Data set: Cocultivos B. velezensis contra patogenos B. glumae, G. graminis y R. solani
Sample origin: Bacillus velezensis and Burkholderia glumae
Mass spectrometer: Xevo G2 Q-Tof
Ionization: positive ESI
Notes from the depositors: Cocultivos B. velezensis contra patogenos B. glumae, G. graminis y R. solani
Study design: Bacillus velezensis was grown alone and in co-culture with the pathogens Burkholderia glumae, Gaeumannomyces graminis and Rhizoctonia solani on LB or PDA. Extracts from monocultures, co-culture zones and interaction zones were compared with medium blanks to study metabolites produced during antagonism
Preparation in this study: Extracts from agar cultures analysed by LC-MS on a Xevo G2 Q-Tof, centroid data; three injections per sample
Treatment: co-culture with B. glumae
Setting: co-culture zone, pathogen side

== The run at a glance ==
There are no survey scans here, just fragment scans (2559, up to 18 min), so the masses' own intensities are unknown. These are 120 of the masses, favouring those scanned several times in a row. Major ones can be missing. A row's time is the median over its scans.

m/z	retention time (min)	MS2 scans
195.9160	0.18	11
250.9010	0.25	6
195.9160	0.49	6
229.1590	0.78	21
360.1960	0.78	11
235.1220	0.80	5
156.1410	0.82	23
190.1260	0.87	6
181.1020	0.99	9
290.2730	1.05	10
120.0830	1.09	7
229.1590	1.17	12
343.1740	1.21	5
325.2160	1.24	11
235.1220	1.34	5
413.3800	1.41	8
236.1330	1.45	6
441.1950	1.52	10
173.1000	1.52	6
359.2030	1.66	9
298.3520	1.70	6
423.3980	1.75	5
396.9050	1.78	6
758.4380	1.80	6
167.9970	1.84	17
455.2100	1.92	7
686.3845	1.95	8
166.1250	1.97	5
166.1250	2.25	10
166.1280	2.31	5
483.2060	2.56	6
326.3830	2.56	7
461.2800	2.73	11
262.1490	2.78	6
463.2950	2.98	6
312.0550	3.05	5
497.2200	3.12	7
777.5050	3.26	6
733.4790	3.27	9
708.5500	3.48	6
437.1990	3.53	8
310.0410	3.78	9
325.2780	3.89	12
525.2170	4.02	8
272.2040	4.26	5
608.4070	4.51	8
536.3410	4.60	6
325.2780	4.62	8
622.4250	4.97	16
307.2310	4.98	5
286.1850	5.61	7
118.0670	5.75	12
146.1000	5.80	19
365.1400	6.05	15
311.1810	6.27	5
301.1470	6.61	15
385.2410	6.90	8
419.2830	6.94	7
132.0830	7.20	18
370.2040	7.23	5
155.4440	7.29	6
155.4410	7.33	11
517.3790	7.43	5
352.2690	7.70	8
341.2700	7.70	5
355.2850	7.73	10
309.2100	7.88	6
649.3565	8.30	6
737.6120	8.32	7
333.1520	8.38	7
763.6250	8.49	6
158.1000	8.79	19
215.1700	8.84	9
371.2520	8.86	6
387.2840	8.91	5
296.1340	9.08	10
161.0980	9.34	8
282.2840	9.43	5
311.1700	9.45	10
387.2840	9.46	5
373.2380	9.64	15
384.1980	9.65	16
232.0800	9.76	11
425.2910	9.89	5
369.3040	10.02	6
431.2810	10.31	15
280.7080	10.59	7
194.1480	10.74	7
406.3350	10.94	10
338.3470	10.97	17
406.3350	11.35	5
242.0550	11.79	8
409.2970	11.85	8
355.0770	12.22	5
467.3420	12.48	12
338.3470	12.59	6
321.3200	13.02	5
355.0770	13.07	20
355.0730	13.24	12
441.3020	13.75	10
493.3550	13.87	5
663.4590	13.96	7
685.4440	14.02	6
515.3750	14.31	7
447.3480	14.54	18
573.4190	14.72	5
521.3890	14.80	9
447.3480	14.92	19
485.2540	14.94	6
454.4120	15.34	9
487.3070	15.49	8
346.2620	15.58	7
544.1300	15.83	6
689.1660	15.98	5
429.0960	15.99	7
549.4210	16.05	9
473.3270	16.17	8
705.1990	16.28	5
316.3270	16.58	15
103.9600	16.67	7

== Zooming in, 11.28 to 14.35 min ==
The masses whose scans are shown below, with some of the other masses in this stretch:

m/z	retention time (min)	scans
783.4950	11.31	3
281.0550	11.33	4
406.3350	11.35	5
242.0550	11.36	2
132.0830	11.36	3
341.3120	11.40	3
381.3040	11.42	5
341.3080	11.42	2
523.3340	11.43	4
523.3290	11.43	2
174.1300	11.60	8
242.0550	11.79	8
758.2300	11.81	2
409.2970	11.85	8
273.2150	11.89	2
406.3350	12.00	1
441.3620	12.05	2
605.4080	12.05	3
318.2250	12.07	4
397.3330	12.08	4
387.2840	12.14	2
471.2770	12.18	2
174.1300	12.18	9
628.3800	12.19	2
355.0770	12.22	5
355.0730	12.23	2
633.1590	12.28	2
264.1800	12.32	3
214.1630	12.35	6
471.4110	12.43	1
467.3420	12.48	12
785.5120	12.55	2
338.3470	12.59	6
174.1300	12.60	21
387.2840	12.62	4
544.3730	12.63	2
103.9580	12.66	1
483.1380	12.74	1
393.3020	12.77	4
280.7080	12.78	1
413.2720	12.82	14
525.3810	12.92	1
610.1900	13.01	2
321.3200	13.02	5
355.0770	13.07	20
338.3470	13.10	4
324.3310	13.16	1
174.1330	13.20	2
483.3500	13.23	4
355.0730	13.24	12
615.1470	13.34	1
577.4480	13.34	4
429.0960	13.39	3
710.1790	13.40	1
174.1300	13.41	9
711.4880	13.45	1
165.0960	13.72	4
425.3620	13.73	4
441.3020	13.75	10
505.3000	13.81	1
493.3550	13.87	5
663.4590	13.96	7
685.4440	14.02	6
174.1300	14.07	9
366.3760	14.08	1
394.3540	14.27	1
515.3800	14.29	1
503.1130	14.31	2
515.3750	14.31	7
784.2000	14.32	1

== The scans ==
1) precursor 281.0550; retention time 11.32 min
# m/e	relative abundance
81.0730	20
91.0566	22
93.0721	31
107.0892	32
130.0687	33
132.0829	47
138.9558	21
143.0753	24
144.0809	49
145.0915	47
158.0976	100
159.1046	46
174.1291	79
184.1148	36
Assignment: No confident formula. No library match.

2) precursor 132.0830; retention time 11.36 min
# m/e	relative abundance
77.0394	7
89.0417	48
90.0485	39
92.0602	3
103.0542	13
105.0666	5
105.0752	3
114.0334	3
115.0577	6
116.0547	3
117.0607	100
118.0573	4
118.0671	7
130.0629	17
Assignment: Fragments with one fitting formula: 77.0394 C6H5+. No confident formula. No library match.

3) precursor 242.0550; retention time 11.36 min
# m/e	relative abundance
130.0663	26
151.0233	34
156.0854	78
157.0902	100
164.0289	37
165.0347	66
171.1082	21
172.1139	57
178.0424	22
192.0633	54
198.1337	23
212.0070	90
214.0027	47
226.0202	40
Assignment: No confident formula. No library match.

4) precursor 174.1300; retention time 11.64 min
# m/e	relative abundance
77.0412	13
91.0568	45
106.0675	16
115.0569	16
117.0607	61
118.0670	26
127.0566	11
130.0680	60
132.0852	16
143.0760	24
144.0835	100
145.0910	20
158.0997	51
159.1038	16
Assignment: Mass differences fit C3H9N to 115.0569, C5H8 to 106.0675. No confident formula. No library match.

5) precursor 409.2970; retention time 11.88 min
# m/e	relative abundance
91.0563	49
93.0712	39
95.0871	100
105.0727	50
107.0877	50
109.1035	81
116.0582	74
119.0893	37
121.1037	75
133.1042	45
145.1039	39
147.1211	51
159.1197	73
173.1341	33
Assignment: Fragments with one fitting formula: 173.1341 C13H17+, 93.0712 C7H9+. No confident formula. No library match.

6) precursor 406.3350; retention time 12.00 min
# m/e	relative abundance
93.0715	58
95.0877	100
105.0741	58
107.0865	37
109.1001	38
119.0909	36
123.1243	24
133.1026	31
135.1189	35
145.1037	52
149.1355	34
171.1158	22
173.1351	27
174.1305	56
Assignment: Ion formula C25H44NO3+; adduct and structure open. Some main peaks are unassigned, so the spectrum may be mixed.

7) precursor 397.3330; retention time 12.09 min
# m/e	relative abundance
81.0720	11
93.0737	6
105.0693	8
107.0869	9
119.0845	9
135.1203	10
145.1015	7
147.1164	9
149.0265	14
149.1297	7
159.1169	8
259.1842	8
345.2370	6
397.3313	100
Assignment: Fragments with one fitting formula: 149.1297 C6H17N2O2+, 145.1015 C11H13+, 107.0869 C8H11+. No confident formula. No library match.

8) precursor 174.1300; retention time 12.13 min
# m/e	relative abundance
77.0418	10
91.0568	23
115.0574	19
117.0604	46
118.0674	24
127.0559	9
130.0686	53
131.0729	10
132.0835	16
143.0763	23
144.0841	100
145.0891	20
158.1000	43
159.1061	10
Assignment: Mass differences fit C3H6 to 132.0835, C4H8 to 118.0674. No confident formula. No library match.

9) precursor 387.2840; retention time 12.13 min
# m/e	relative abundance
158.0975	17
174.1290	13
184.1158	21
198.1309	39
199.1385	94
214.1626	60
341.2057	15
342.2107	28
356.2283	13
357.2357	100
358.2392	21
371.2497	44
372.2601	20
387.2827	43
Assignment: Fragments with one fitting formula: 174.1290 C12H16N+, 158.0975 C11H12N+. No confident formula. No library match.

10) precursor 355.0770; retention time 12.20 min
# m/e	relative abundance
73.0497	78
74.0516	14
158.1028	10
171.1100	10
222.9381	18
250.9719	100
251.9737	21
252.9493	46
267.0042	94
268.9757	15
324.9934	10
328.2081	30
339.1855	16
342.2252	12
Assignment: Reads as inorganic or metal-containing ion. A better scan would help confirm this.

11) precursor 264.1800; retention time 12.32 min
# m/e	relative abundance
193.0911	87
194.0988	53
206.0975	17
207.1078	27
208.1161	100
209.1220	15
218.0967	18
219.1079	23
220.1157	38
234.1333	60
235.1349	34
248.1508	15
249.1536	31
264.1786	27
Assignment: Mass differences fit C4H8 to 208.1161. No confident formula. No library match.

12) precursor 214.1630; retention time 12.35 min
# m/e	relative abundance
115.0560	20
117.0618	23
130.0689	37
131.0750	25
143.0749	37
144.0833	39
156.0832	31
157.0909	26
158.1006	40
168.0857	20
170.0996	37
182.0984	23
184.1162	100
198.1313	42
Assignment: Mass differences fit C4H8 to 158.1006. No confident formula. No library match.

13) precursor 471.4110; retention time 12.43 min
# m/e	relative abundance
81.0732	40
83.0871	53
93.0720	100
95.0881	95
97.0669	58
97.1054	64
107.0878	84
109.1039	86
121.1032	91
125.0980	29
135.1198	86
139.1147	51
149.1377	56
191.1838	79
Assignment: No confident formula. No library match.

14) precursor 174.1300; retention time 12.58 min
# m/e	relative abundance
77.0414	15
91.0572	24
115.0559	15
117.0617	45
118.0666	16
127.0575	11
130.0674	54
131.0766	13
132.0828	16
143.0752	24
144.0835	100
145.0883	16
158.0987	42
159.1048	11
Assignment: Mass differences fit C3H6 to 132.0828, C3H9N to 115.0559. No confident formula. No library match.

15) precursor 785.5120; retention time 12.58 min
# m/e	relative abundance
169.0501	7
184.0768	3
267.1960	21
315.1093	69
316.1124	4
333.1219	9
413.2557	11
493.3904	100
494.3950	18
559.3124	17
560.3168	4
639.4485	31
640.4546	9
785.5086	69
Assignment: [M+Na]+ of C40H74O13; probably CCCCCCCCCCCC(CC(=O)O)OC(=O)CC(CCCCCCCCCCC)OC1OC(C)C(O)C(O)C1OC1OC(C)C(O)C(O)C1O or a near isomer. Class: Fatty Acyls.
Assigned peaks:
  m/z 169.0501 C8H9O4+
  m/z 267.1960 C14H28NaO3+
  m/z 315.1093 C14H19O8+
  m/z 333.1219 C14H21O9+
  m/z 559.3124 C26H48NaO11+
  m/z 639.4485 C34H64NaO9+
  m/z 785.5086 precursor

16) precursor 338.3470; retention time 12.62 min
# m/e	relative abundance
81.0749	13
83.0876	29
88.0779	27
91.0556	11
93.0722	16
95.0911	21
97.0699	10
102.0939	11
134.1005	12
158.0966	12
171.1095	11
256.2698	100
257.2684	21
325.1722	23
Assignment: Fragments with one fitting formula: 91.0556 C7H7+. No confident formula. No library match.

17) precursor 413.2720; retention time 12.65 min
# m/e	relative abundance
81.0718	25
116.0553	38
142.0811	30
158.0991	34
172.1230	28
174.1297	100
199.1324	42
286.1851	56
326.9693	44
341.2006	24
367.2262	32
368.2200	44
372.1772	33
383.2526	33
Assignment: Fragments with one fitting formula: 174.1297 C12H16N+. No confident formula. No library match.

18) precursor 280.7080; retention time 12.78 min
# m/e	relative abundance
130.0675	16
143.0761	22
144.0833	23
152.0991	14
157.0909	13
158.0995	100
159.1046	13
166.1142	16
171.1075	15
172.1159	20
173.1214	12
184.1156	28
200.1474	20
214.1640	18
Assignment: No confident formula. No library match.

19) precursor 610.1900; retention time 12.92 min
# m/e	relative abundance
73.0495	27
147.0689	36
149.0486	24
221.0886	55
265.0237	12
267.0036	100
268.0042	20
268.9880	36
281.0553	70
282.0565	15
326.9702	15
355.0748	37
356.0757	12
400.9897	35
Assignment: Reads as siloxane background ion.

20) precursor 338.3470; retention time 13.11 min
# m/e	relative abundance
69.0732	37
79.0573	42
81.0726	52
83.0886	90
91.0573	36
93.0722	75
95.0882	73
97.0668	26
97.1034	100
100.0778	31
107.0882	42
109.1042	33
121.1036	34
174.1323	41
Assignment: No confident formula. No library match.

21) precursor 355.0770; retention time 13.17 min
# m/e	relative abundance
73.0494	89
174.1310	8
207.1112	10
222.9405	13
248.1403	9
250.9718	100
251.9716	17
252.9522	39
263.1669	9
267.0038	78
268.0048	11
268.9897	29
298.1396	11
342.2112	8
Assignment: Reads as inorganic or metal-containing ion.

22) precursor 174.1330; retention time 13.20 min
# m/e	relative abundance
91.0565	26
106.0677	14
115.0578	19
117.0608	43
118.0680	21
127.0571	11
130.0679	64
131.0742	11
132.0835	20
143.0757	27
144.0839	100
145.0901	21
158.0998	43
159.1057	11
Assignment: Tentative composition C9H20NS+. This spectrum alone may not be enough to confirm it.

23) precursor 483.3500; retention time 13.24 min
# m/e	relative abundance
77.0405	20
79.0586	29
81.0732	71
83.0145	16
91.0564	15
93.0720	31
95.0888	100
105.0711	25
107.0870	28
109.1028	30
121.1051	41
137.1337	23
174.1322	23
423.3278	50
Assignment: Tentative composition C31H47O4+. A better scan would help confirm this. Some main peaks are unassigned, so the spectrum may be mixed.

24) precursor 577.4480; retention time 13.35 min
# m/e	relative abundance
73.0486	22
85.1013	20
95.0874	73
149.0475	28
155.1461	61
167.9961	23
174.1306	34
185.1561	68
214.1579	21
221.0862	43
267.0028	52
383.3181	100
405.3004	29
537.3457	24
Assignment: Fragments with one fitting formula: 85.1013 C6H13+. No confident formula. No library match.

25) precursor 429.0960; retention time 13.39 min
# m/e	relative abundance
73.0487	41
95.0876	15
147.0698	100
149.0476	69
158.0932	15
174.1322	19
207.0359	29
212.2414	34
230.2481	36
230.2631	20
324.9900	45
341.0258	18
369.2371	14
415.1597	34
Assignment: Fragments with one fitting formula: 158.0932 C6H12N3O2+. No confident formula. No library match.

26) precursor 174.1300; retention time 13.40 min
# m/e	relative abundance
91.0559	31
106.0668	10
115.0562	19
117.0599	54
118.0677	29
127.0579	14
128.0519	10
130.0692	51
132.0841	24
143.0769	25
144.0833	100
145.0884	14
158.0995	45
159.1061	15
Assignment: Mass differences fit C4H8 to 118.0677, C3H9N to 115.0562, C5H8 to 106.0668. No confident formula. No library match.

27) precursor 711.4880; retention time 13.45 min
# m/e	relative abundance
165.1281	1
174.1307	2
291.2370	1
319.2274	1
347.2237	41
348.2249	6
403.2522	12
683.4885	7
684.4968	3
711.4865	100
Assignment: Tentative composition C41H68NaO8+.
Assigned peaks:
  m/z 347.2237 C21H31O4+
  m/z 403.2522 C24H35O5+
  m/z 683.4885 C40H68NaO7+ loss of CO
  m/z 711.4865 precursor

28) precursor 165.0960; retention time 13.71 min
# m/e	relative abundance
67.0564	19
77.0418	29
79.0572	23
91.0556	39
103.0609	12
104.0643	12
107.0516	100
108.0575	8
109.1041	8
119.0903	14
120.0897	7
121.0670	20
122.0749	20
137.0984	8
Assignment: Mass differences fit CH2O2 to 119.0903. No confident formula. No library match.

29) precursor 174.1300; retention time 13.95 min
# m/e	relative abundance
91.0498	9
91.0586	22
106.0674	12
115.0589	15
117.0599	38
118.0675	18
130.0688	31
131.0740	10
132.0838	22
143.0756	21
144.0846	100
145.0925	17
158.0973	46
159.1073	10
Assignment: Mass differences fit C4H8 to 118.0675, C5H8 to 106.0674. Fragments with one fitting formula: 158.0973 C11H12N+. No confident formula. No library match.

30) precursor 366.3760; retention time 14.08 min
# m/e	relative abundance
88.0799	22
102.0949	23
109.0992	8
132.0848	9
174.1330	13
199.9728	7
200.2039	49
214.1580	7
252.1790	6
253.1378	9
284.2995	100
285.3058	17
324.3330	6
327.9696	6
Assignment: Ion formula C24H48NO+; adduct and structure open. Some main peaks are unassigned, so the spectrum may be mixed.

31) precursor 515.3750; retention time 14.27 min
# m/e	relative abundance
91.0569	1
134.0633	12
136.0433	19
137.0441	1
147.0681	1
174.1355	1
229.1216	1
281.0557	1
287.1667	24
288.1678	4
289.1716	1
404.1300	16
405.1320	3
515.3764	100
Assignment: Tentative composition C30H52NaO5+. A better scan would help confirm this.

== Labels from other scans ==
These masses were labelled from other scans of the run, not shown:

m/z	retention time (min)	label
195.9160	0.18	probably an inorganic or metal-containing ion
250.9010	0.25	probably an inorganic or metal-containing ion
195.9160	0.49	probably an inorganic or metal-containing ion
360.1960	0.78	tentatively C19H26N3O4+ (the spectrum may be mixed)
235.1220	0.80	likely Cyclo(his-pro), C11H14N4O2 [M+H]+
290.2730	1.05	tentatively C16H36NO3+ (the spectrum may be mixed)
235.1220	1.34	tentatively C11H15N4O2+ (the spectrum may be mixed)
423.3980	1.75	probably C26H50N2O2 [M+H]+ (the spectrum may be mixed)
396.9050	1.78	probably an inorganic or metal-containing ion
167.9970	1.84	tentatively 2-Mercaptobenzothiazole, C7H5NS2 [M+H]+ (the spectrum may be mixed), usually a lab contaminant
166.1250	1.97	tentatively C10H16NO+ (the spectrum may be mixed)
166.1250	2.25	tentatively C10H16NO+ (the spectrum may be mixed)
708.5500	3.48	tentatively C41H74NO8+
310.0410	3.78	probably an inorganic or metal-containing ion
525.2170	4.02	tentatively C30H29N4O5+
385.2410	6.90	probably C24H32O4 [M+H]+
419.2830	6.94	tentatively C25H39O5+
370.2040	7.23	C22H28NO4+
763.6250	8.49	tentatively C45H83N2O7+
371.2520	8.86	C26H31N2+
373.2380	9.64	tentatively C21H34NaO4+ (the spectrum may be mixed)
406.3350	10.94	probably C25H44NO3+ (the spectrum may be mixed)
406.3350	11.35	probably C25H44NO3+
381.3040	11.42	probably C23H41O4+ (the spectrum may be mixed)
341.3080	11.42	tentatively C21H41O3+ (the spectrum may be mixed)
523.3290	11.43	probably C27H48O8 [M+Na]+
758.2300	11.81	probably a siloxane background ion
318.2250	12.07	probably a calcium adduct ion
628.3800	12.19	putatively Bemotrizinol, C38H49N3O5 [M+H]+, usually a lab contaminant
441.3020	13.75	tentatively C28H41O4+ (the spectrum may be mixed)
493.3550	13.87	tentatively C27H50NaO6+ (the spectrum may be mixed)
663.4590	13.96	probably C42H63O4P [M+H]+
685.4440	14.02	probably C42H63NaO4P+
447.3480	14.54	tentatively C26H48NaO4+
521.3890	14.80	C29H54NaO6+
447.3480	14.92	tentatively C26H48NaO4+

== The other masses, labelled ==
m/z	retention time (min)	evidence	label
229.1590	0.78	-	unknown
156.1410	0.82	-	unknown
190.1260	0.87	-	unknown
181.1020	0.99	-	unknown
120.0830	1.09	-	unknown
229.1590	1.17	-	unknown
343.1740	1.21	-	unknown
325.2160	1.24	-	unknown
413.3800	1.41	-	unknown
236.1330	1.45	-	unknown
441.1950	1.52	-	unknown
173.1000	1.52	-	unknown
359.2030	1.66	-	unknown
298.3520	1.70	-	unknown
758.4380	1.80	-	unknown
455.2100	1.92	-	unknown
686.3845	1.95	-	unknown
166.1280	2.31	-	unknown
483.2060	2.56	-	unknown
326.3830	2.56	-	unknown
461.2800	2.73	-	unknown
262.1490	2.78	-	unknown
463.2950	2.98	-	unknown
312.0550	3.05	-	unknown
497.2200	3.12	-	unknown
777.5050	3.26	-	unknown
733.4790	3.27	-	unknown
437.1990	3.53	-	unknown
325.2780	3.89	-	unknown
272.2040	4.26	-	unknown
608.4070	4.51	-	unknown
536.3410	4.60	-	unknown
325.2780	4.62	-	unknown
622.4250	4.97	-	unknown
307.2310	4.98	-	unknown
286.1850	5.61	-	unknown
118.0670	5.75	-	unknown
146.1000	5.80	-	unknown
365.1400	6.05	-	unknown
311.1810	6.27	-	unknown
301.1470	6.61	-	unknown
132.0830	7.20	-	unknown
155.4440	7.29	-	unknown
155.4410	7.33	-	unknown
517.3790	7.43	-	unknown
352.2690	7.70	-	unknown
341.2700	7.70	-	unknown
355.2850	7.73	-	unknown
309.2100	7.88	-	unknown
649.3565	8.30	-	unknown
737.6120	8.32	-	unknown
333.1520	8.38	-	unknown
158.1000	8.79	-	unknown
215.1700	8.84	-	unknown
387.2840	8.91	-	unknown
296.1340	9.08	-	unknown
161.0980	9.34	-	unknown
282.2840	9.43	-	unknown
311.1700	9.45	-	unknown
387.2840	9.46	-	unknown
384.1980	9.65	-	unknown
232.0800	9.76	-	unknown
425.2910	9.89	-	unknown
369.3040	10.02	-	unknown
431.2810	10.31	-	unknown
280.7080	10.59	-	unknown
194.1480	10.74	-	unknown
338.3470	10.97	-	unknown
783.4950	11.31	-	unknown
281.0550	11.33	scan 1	unknown
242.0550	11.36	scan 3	unknown
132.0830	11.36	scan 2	unknown
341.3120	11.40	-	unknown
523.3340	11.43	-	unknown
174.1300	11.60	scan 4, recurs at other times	unknown (perhaps background, or a peak's tail)
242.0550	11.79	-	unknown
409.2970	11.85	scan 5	unknown
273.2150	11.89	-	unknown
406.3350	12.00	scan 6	probably C25H44NO3+ (the spectrum may be mixed)
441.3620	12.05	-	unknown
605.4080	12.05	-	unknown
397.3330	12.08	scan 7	unknown
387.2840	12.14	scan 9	unknown
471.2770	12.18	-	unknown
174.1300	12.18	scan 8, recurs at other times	unknown (perhaps background, or a peak's tail)
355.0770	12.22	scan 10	probably an inorganic or metal-containing ion
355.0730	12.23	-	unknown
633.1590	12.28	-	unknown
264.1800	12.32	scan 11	unknown
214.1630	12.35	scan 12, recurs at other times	unknown (perhaps background, or a peak's tail)
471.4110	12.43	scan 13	unknown
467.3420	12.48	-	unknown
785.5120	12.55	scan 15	likely CCCCCCCCCCCC(CC(=O)O)OC(=O)CC(CCCCCCCCCCC)OC1OC(C)C(O)C(O)C1OC1OC(C)C(O)C(O)C1O or an isomer, C40H74O13 [M+Na]+
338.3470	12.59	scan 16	unknown
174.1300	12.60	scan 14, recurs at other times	unknown (perhaps background, or a peak's tail)
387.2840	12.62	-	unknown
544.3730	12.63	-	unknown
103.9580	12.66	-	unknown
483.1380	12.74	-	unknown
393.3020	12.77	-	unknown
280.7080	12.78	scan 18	unknown
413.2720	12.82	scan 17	unknown
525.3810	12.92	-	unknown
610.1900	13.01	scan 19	probably a siloxane background ion
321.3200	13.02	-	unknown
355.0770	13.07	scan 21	probably an inorganic or metal-containing ion
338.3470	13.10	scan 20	unknown
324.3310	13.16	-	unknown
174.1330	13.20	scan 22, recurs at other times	tentatively C9H20NS+ (perhaps background, or a peak's tail)
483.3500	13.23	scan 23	tentatively C31H47O4+ (the spectrum may be mixed)
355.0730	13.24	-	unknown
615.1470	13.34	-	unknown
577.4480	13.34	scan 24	unknown
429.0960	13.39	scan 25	unknown
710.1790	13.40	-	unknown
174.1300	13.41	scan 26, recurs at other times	unknown (perhaps background, or a peak's tail)
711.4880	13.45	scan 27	tentatively C41H68NaO8+
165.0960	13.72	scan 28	unknown
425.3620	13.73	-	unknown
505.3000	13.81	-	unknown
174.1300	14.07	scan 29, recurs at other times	unknown (perhaps background, or a peak's tail)
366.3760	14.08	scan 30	probably C24H48NO+ (the spectrum may be mixed)
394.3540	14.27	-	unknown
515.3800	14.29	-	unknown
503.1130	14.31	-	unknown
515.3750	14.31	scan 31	tentatively C30H52NaO5+
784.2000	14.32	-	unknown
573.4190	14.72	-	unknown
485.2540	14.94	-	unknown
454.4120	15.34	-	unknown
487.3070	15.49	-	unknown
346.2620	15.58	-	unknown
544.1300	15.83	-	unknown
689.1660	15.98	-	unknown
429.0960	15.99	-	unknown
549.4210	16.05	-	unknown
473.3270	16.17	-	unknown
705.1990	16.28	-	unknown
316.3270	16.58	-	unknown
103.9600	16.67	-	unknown